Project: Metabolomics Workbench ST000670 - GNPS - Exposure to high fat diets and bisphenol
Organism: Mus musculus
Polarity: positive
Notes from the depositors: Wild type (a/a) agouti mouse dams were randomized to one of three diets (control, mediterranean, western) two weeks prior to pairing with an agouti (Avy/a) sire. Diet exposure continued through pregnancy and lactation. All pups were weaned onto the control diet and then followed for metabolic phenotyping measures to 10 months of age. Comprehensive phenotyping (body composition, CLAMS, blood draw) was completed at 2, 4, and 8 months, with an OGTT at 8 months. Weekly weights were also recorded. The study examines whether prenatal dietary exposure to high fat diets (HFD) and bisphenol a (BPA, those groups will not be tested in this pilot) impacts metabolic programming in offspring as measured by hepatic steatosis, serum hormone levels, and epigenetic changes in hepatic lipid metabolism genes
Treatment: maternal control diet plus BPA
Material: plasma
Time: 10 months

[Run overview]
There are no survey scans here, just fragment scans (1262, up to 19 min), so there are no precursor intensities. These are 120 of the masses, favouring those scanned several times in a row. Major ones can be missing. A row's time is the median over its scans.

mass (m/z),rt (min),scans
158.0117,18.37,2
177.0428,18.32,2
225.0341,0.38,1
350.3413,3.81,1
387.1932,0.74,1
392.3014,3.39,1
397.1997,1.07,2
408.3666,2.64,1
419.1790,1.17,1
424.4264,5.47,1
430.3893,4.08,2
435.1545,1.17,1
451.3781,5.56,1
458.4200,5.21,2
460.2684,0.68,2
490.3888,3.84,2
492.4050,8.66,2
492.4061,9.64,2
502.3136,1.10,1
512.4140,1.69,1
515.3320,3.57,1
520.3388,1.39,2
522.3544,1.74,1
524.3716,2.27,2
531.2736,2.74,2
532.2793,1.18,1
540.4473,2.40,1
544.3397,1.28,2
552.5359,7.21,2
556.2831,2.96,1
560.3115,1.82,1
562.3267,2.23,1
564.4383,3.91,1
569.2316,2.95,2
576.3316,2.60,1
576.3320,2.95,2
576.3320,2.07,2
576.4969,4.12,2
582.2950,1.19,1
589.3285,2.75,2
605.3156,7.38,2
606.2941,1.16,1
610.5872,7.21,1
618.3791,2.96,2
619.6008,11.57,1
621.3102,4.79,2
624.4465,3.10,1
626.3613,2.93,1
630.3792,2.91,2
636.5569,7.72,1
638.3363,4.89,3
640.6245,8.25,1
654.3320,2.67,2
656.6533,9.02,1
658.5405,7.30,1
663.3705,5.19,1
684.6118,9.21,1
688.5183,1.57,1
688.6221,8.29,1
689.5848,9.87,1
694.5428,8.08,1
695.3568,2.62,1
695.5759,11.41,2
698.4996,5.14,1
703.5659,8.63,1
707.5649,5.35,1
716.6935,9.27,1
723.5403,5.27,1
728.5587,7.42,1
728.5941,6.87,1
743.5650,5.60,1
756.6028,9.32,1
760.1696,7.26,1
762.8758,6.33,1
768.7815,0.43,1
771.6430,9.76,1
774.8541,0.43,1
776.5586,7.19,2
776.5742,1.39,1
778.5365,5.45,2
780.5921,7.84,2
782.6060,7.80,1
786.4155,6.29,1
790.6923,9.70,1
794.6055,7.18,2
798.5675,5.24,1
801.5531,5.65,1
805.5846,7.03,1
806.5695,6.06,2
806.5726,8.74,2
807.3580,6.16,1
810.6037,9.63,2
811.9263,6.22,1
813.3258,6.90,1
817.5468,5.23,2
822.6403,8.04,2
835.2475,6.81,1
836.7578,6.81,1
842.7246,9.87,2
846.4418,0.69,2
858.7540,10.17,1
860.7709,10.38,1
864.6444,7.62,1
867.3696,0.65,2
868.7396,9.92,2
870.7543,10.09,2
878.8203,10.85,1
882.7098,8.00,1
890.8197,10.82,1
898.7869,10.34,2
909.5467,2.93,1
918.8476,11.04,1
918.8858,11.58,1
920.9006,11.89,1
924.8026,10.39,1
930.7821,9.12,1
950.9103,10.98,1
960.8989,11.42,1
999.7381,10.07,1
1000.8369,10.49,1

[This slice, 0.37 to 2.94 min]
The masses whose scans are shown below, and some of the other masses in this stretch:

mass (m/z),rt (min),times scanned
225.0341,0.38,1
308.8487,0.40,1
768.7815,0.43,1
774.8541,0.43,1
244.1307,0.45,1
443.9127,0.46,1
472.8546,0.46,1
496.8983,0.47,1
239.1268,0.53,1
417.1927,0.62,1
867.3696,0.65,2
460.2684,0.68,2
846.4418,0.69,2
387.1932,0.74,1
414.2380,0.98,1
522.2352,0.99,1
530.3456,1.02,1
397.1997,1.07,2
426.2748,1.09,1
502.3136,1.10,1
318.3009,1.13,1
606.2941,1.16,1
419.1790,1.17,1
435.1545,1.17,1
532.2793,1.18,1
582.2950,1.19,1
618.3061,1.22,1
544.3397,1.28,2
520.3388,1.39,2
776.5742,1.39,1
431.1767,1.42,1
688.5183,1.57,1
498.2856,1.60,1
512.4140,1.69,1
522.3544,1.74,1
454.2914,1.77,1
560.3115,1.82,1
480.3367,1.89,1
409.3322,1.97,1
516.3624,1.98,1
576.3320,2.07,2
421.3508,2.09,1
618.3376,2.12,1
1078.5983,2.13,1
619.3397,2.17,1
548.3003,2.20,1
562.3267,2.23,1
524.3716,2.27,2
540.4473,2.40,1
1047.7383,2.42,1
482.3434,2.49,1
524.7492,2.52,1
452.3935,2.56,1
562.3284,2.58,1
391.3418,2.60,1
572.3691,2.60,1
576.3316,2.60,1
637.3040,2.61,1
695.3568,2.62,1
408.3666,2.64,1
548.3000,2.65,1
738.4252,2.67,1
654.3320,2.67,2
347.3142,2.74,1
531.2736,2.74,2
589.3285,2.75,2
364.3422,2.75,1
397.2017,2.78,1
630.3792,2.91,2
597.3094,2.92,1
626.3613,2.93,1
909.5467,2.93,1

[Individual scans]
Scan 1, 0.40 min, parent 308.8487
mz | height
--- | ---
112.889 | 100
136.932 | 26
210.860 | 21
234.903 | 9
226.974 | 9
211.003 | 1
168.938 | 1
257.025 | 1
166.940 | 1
Likely inorganic or metal-containing ion. Estimated probability 0.80.

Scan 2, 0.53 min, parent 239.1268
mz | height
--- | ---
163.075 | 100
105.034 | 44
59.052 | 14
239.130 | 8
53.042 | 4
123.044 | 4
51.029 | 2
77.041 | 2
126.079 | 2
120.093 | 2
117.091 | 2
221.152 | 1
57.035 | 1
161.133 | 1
Likely formula C13H18O4 ([M+H]+, ion C13H19O4+). Estimated probability 0.97.
Annotated peaks: 239.130 precursor | 163.075 C10H11O2+ (C3H8O2 lost) | 105.034 C7H5O+

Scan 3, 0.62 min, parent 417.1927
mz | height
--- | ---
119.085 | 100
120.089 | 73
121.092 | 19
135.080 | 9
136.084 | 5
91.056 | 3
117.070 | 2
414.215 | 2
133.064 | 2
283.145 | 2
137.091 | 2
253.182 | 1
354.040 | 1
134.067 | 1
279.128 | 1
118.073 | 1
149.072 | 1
Low-mass fragments fit 119.085 C9H11+. Tentative formulas, best first: C24H25N4O3+, score 0.35.

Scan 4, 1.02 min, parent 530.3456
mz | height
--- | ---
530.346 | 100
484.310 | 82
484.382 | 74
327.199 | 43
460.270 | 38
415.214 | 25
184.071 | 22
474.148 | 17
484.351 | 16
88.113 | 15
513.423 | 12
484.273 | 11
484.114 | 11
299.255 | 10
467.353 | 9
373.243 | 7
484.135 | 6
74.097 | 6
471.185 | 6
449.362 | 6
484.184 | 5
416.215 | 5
Low-mass fragments fit 88.113 C5H14N+, 74.097 C4H12N+.

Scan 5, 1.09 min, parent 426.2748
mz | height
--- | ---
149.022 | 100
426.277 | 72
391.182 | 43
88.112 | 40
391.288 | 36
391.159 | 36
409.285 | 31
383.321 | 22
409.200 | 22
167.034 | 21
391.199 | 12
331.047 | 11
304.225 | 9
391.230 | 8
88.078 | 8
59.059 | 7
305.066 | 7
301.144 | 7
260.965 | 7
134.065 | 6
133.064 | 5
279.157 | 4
Low-mass fragments fit 88.112 C5H14N+, 59.059 C2H7N2+.

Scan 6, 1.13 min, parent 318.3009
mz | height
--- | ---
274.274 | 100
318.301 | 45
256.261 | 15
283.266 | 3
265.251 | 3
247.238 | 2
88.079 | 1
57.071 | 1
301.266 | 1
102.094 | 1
Composition C18H40NO3+; not identified further. Estimated probability 1.00.
Annotated peaks: 318.301 precursor | 274.274 C16H36NO2+ (C2H4O lost)

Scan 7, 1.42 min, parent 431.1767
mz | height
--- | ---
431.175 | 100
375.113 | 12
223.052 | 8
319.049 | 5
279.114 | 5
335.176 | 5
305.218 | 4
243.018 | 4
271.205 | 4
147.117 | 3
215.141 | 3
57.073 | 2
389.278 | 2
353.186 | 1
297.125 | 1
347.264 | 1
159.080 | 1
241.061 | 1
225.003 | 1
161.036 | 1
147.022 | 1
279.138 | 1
Mass differences fit C4H8 to 375.113. Low-mass fragments fit 147.117 C11H15+.

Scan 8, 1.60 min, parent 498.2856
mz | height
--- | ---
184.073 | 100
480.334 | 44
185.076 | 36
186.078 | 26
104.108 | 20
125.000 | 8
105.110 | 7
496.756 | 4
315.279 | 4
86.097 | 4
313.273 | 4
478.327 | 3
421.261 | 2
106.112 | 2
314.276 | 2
A weak lead: PC 14:0;O, C22H44NO9P, [M+H]+. Estimated probability 0.74.
Annotated peaks: 184.073 C5H15NO4P+ | 125.000 C2H6O4P+ | 104.108 C5H14NO+ | 86.097 C5H12N+

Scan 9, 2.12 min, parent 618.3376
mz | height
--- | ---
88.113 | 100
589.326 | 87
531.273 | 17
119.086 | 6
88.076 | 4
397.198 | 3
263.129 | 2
Low-mass fragments fit 119.086 C9H11+, 88.113 C5H14N+.

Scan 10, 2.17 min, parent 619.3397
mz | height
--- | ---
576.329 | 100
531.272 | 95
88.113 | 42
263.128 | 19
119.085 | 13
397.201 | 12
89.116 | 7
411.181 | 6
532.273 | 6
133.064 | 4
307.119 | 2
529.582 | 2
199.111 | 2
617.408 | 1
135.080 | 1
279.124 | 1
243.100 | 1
Low-mass fragments fit 119.085 C9H11+, 88.113 C5H14N+.

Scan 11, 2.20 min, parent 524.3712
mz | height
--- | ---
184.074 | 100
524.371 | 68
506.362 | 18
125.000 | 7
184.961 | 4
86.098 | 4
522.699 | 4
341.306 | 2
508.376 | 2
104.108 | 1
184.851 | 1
C26H54NO7P, seen as [M+H]+: LPC 18:0. Branching and the place of the chain on the backbone are not determined. (lysophosphatidylcholine).
Annotated peaks: 524.371 precursor | 506.362 C26H53NO6P+ (H2O lost) | 184.074 C5H15NO4P+ | 104.108 C5H14NO+

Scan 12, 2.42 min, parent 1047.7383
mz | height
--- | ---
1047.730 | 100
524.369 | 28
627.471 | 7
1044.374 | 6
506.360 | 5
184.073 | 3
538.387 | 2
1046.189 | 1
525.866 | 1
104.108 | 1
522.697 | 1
Composition C52H109N2O14P2+; not identified further.

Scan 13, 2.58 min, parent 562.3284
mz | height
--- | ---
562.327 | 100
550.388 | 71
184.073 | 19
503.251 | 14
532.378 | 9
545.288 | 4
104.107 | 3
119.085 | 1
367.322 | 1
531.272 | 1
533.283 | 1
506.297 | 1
Best ion formula, uncertain: C26H54KNO7P+. This spectrum alone may not be enough to confirm it.

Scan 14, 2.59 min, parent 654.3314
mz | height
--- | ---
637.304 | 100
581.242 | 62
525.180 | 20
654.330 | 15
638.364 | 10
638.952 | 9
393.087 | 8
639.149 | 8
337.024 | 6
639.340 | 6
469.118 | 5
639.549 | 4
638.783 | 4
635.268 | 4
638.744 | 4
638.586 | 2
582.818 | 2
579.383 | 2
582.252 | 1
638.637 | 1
[M+NH4]+ of C33H50O8P2; best candidate, uncertain: CC(C)(C)c1ccc(OP2(=O)OCC3(CO2)COP(=O)(Oc2ccc(C(C)(C)C)cc2C(C)(C)C)OC3)c(C(C)(C)C)c1. Estimated probability 0.63.
Annotated peaks: 654.330 precursor | 637.304 C33H51O8P2+ (NH3 lost) | 581.242 C29H43O8P2+ (C4H11N lost) | 525.180 C25H35O8P2+ | 469.118 C21H27O8P2+ | 393.087 C15H23O8P2+
Possible structures for C33H50O8P2 [M+NH4]+ (probability): CC(C)(C)c1ccc(OP2(=O)OCC3(CO2)COP(=O)(Oc2ccc(C(C)(C)C)cc2C(C)(C)C)OC3)c(C(C)(C)C)c1, p=63% | not listed, p=37%

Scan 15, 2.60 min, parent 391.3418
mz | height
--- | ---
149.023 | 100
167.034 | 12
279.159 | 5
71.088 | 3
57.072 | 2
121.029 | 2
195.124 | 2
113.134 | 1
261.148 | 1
Composition C22H47O5+; not identified further. This scan alone may not settle the call.

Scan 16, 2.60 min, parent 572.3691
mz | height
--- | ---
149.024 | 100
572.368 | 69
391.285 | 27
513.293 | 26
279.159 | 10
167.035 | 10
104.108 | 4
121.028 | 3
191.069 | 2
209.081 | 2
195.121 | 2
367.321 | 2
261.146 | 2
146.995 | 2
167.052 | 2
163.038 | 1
Likely formula C28H56NO7P ([M+Na]+, ion C28H56NNaO7P+). Estimated probability 0.81. Likely class: Glycerophospholipids. This scan alone may not settle the call.
Annotated peaks: 572.368 precursor | 513.293 C25H47NaO7P+ (C3H9N lost) | 279.159 C16H23O4+ | 167.035 C8H7O4+ | 149.024 C8H5O3+

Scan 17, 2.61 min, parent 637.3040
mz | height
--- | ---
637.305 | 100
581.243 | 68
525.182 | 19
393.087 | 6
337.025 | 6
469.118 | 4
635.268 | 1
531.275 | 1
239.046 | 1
Elutes with scan 14, and the two masses fit one molecule, C33H50O8P2, as [M+NH4]+ there and [M+H]+ here. That would make the ion C33H51O8P2+.
Annotated peaks: 637.305 precursor | 581.243 C29H43O8P2+ (C4H8 lost) | 525.182 C25H35O8P2+ | 469.118 C21H27O8P2+ | 393.087 C15H23O8P2+

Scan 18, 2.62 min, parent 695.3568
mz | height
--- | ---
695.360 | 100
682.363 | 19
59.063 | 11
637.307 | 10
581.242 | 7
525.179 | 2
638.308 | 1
Best ion formula, uncertain: C35H57N2O8P2+. Another ion of the same compound would help confirm this.

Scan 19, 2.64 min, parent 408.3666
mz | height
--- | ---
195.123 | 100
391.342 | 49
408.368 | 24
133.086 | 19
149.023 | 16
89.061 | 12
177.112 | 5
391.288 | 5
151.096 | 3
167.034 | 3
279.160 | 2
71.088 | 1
Tentatively 2-[2-[2-(2-tetradecoxyethoxy)ethoxy]ethoxy]ethanol, CCCCCCCCCCCCCCOCCOCCOCCOCCO or a related isomer (C22H46O5, [M+NH4]+). Estimated probability 0.50. Likely class: Organooxygen compounds.
Annotated peaks: 408.368 precursor | 391.342 C22H47O5+ (NH3 lost) | 195.123 C8H19O5+

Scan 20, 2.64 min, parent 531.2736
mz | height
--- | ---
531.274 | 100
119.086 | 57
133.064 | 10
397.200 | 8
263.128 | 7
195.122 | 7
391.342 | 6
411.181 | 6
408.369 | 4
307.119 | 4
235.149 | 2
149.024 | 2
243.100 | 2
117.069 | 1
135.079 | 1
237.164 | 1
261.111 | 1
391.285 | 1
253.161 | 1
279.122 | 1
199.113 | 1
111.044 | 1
Best ion formula, uncertain: C33H39O6+. Another ion of the same compound would help confirm this. Estimated probability 0.87.
Annotated peaks: 531.274 precursor | 411.181 C24H27O6+ | 397.200 C24H29O5+ | 307.119 C16H19O6+ | 263.128 C15H19O4+ | 235.149 C18H19+ | 195.122 C8H19O5+ | 133.064 C9H9O+ | 119.086 C9H11+

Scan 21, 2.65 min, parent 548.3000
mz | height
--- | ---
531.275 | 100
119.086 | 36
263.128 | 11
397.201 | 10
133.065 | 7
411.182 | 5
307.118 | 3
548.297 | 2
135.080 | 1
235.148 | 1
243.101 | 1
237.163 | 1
Likely formula C33H38O6 ([M+NH4]+, ion C33H42NO6+). Estimated probability 0.90.
Annotated peaks: 548.297 precursor | 531.275 C33H39O6+ (NH3 lost) | 411.182 C24H27O6+ | 397.201 C24H29O5+ | 263.128 C15H19O4+ | 133.065 C9H9O+ | 119.086 C9H11+

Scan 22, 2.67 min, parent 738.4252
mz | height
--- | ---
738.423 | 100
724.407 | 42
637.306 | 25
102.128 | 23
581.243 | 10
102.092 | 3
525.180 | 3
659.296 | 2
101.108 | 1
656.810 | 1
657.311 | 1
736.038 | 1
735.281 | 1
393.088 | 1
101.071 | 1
Low-mass fragments fit 102.128 C6H16N+. Tentative formulas, best first: C35H64NO15+, score 0.17.

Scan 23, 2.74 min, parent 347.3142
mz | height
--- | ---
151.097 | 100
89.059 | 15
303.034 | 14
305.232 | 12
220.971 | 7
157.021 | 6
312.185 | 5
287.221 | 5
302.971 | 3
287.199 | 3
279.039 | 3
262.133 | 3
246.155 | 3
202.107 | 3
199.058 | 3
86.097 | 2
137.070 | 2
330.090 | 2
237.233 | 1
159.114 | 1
Likely formula C20H42O4 ([M+H]+, ion C20H43O4+). This scan alone may not settle the call. Estimated probability 0.81.
Annotated peaks: 151.097 C6H15O4+

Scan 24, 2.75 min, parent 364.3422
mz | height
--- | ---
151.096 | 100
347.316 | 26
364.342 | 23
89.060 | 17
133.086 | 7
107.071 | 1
Elutes with scan 23, and the two masses fit one molecule, C20H42O4, as [M+H]+ there and [M+NH4]+ here. [M+NH4]+ of C20H42O4; probably 2-[2-(2-tetradecoxyethoxy)ethoxy]ethanol, CCCCCCCCCCCCCCOCCOCCOCCO or a near isomer. Estimated probability 0.72. Likely class: Organooxygen compounds.
Annotated peaks: 364.342 precursor | 347.316 C20H43O4+ (NH3 lost) | 151.096 C6H15O4+

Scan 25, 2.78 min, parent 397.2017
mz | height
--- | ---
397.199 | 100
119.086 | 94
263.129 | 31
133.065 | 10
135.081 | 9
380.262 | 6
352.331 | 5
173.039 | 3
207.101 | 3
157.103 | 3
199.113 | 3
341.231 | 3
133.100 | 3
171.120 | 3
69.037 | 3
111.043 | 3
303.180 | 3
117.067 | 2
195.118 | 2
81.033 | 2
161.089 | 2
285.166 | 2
Composition C24H29O5+; not identified further. Estimated probability 0.94.
Annotated peaks: 397.199 precursor | 263.129 C15H19O4+ | 135.081 C9H11O+ | 133.065 C9H9O+ | 119.086 C9H11+
Possible structures for C24H30O6 [M+H-H2O]+ (probability): Dimethyldibenzylidene sorbitol, Cc1ccc(C2OC3COC(c4ccc(C)c(C)c4)OC3C(C(O)CO)O2)cc1C, p=21% | Cc1ccc(C)c(C2OC3COC(c4cc(C)ccc4C)OC3C(C(O)CO)O2)c1, p=4% | not listed, p=75%

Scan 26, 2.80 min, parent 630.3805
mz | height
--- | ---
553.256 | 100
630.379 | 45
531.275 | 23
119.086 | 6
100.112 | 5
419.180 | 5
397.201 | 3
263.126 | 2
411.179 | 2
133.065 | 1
Low-mass fragments fit 119.086 C9H11+, 100.112 C6H14N+.

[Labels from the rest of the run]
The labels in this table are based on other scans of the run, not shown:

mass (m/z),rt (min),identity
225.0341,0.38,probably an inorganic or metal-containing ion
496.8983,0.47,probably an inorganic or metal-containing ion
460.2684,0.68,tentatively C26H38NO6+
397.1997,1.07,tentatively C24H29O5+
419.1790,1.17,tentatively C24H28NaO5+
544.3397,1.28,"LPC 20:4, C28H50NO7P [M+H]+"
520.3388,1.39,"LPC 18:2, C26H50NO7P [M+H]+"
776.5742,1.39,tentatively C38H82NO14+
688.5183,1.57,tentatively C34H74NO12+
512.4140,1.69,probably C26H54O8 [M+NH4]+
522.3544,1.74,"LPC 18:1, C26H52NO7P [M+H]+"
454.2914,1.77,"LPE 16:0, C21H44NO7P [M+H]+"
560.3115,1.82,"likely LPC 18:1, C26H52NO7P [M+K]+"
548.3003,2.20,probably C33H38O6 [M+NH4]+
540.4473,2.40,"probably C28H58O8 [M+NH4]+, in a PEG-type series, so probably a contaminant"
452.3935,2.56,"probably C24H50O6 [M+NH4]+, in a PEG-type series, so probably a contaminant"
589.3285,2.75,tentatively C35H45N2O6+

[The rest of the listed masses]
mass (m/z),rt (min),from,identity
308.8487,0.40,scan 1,probably an inorganic or metal-containing ion
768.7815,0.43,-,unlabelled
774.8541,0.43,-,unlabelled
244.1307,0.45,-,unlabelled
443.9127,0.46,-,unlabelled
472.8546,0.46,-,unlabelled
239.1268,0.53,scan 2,probably C13H18O4 [M+H]+
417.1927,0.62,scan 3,unlabelled
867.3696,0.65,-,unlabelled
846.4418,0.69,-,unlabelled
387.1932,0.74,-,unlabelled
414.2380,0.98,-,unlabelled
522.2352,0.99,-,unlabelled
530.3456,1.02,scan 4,unlabelled
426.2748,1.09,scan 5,unlabelled
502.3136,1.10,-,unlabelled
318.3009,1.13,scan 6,C18H40NO3+
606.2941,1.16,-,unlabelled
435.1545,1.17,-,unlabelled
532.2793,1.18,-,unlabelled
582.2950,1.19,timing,probably [M+K]+ of the molecule that gives 544.3397 (LPC 20:4)
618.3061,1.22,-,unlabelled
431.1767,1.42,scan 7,unlabelled
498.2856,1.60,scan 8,"tentatively PC 14:0;O, C22H44NO9P [M+H]+"
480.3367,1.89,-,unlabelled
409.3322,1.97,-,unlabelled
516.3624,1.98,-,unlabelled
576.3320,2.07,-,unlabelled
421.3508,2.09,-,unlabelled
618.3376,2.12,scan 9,unlabelled
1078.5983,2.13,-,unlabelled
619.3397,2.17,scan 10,unlabelled
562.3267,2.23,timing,probably [M+K]+ of the molecule that gives 524.3716 (putatively LPC 18:0)
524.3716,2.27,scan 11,"putatively LPC 18:0, C26H54NO7P [M+H]+"
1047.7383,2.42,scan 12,probably C52H109N2O14P2+
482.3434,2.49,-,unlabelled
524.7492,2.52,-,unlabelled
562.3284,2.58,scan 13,tentatively C26H54KNO7P+
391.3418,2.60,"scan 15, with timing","probably [M+H]+ of the molecule that gives 408.3666 (C22H46O5), usually a lab contaminant"
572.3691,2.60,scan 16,probably C28H56NO7P [M+Na]+
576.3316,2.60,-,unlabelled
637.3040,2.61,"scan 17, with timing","probably [M+H]+ of the molecule that gives 654.3320 (C33H50O8P2), usually a lab contaminant"
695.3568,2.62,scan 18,tentatively C35H57N2O8P2+
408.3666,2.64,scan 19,"tentatively 2-[2-[2-(2-tetradecoxyethoxy)ethoxy]ethoxy]ethanol or an isomer, C22H46O5 [M+NH4]+, usually a lab contaminant"
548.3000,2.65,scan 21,probably C33H38O6 [M+NH4]+
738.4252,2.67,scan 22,unlabelled
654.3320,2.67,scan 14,"tentatively CC(C)(C)c1ccc(OP2(=O)OCC3(CO2)COP(=O)(Oc2ccc(C(C)(C)C)cc2C(C)(C)C)OC3)c(C(C)(C)C)c1, C33H50O8P2 [M+NH4]+, usually a lab contaminant"
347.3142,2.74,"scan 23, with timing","probably [M+H]+ of the molecule that gives 364.3422 (likely 2-[2-(2-tetradecoxyethoxy)ethoxy]ethanol or an isomer), usually a lab contaminant"
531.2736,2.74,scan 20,tentatively C33H39O6+
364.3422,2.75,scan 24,"likely 2-[2-(2-tetradecoxyethoxy)ethoxy]ethanol or an isomer, C20H42O4 [M+NH4]+, usually a lab contaminant"
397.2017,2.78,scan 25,C24H29O5+
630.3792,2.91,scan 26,unlabelled
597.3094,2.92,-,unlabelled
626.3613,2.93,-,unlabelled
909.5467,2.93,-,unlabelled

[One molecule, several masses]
- At 1.28 min, 2 masses probably come from one molecule, LPC 20:4 (C28H50NO7P): 544.3397 [M+H]+ and 582.2950 [M+K]+.
- At 2.27 min, 2 masses probably come from one molecule, putatively LPC 18:0 (C26H54NO7P): 524.3716 [M+H]+ and 562.3267 [M+K]+.
- At 2.64 min, 2 masses probably come from one molecule, tentatively 2-[2-[2-(2-tetradecoxyethoxy)ethoxy]ethoxy]ethanol or an isomer (C22H46O5), usually a lab contaminant: 408.3666 [M+NH4]+ and 391.3418 [M+H]+.
- At 2.67 min, 2 masses probably come from one molecule, tentatively CC(C)(C)c1ccc(OP2(=O)OCC3(CO2)COP(=O)(Oc2ccc(C(C)(C)C)cc2C(C)(C)C)OC3)c(C(C)(C)C)c1 (C33H50O8P2), usually a lab contaminant: 654.3320 [M+NH4]+ and 637.3040 [M+H]+.
- At 2.75 min, 2 masses probably come from one molecule, likely 2-[2-(2-tetradecoxyethoxy)ethoxy]ethanol or an isomer (C20H42O4), usually a lab contaminant: 364.3422 [M+NH4]+ and 347.3142 [M+H]+.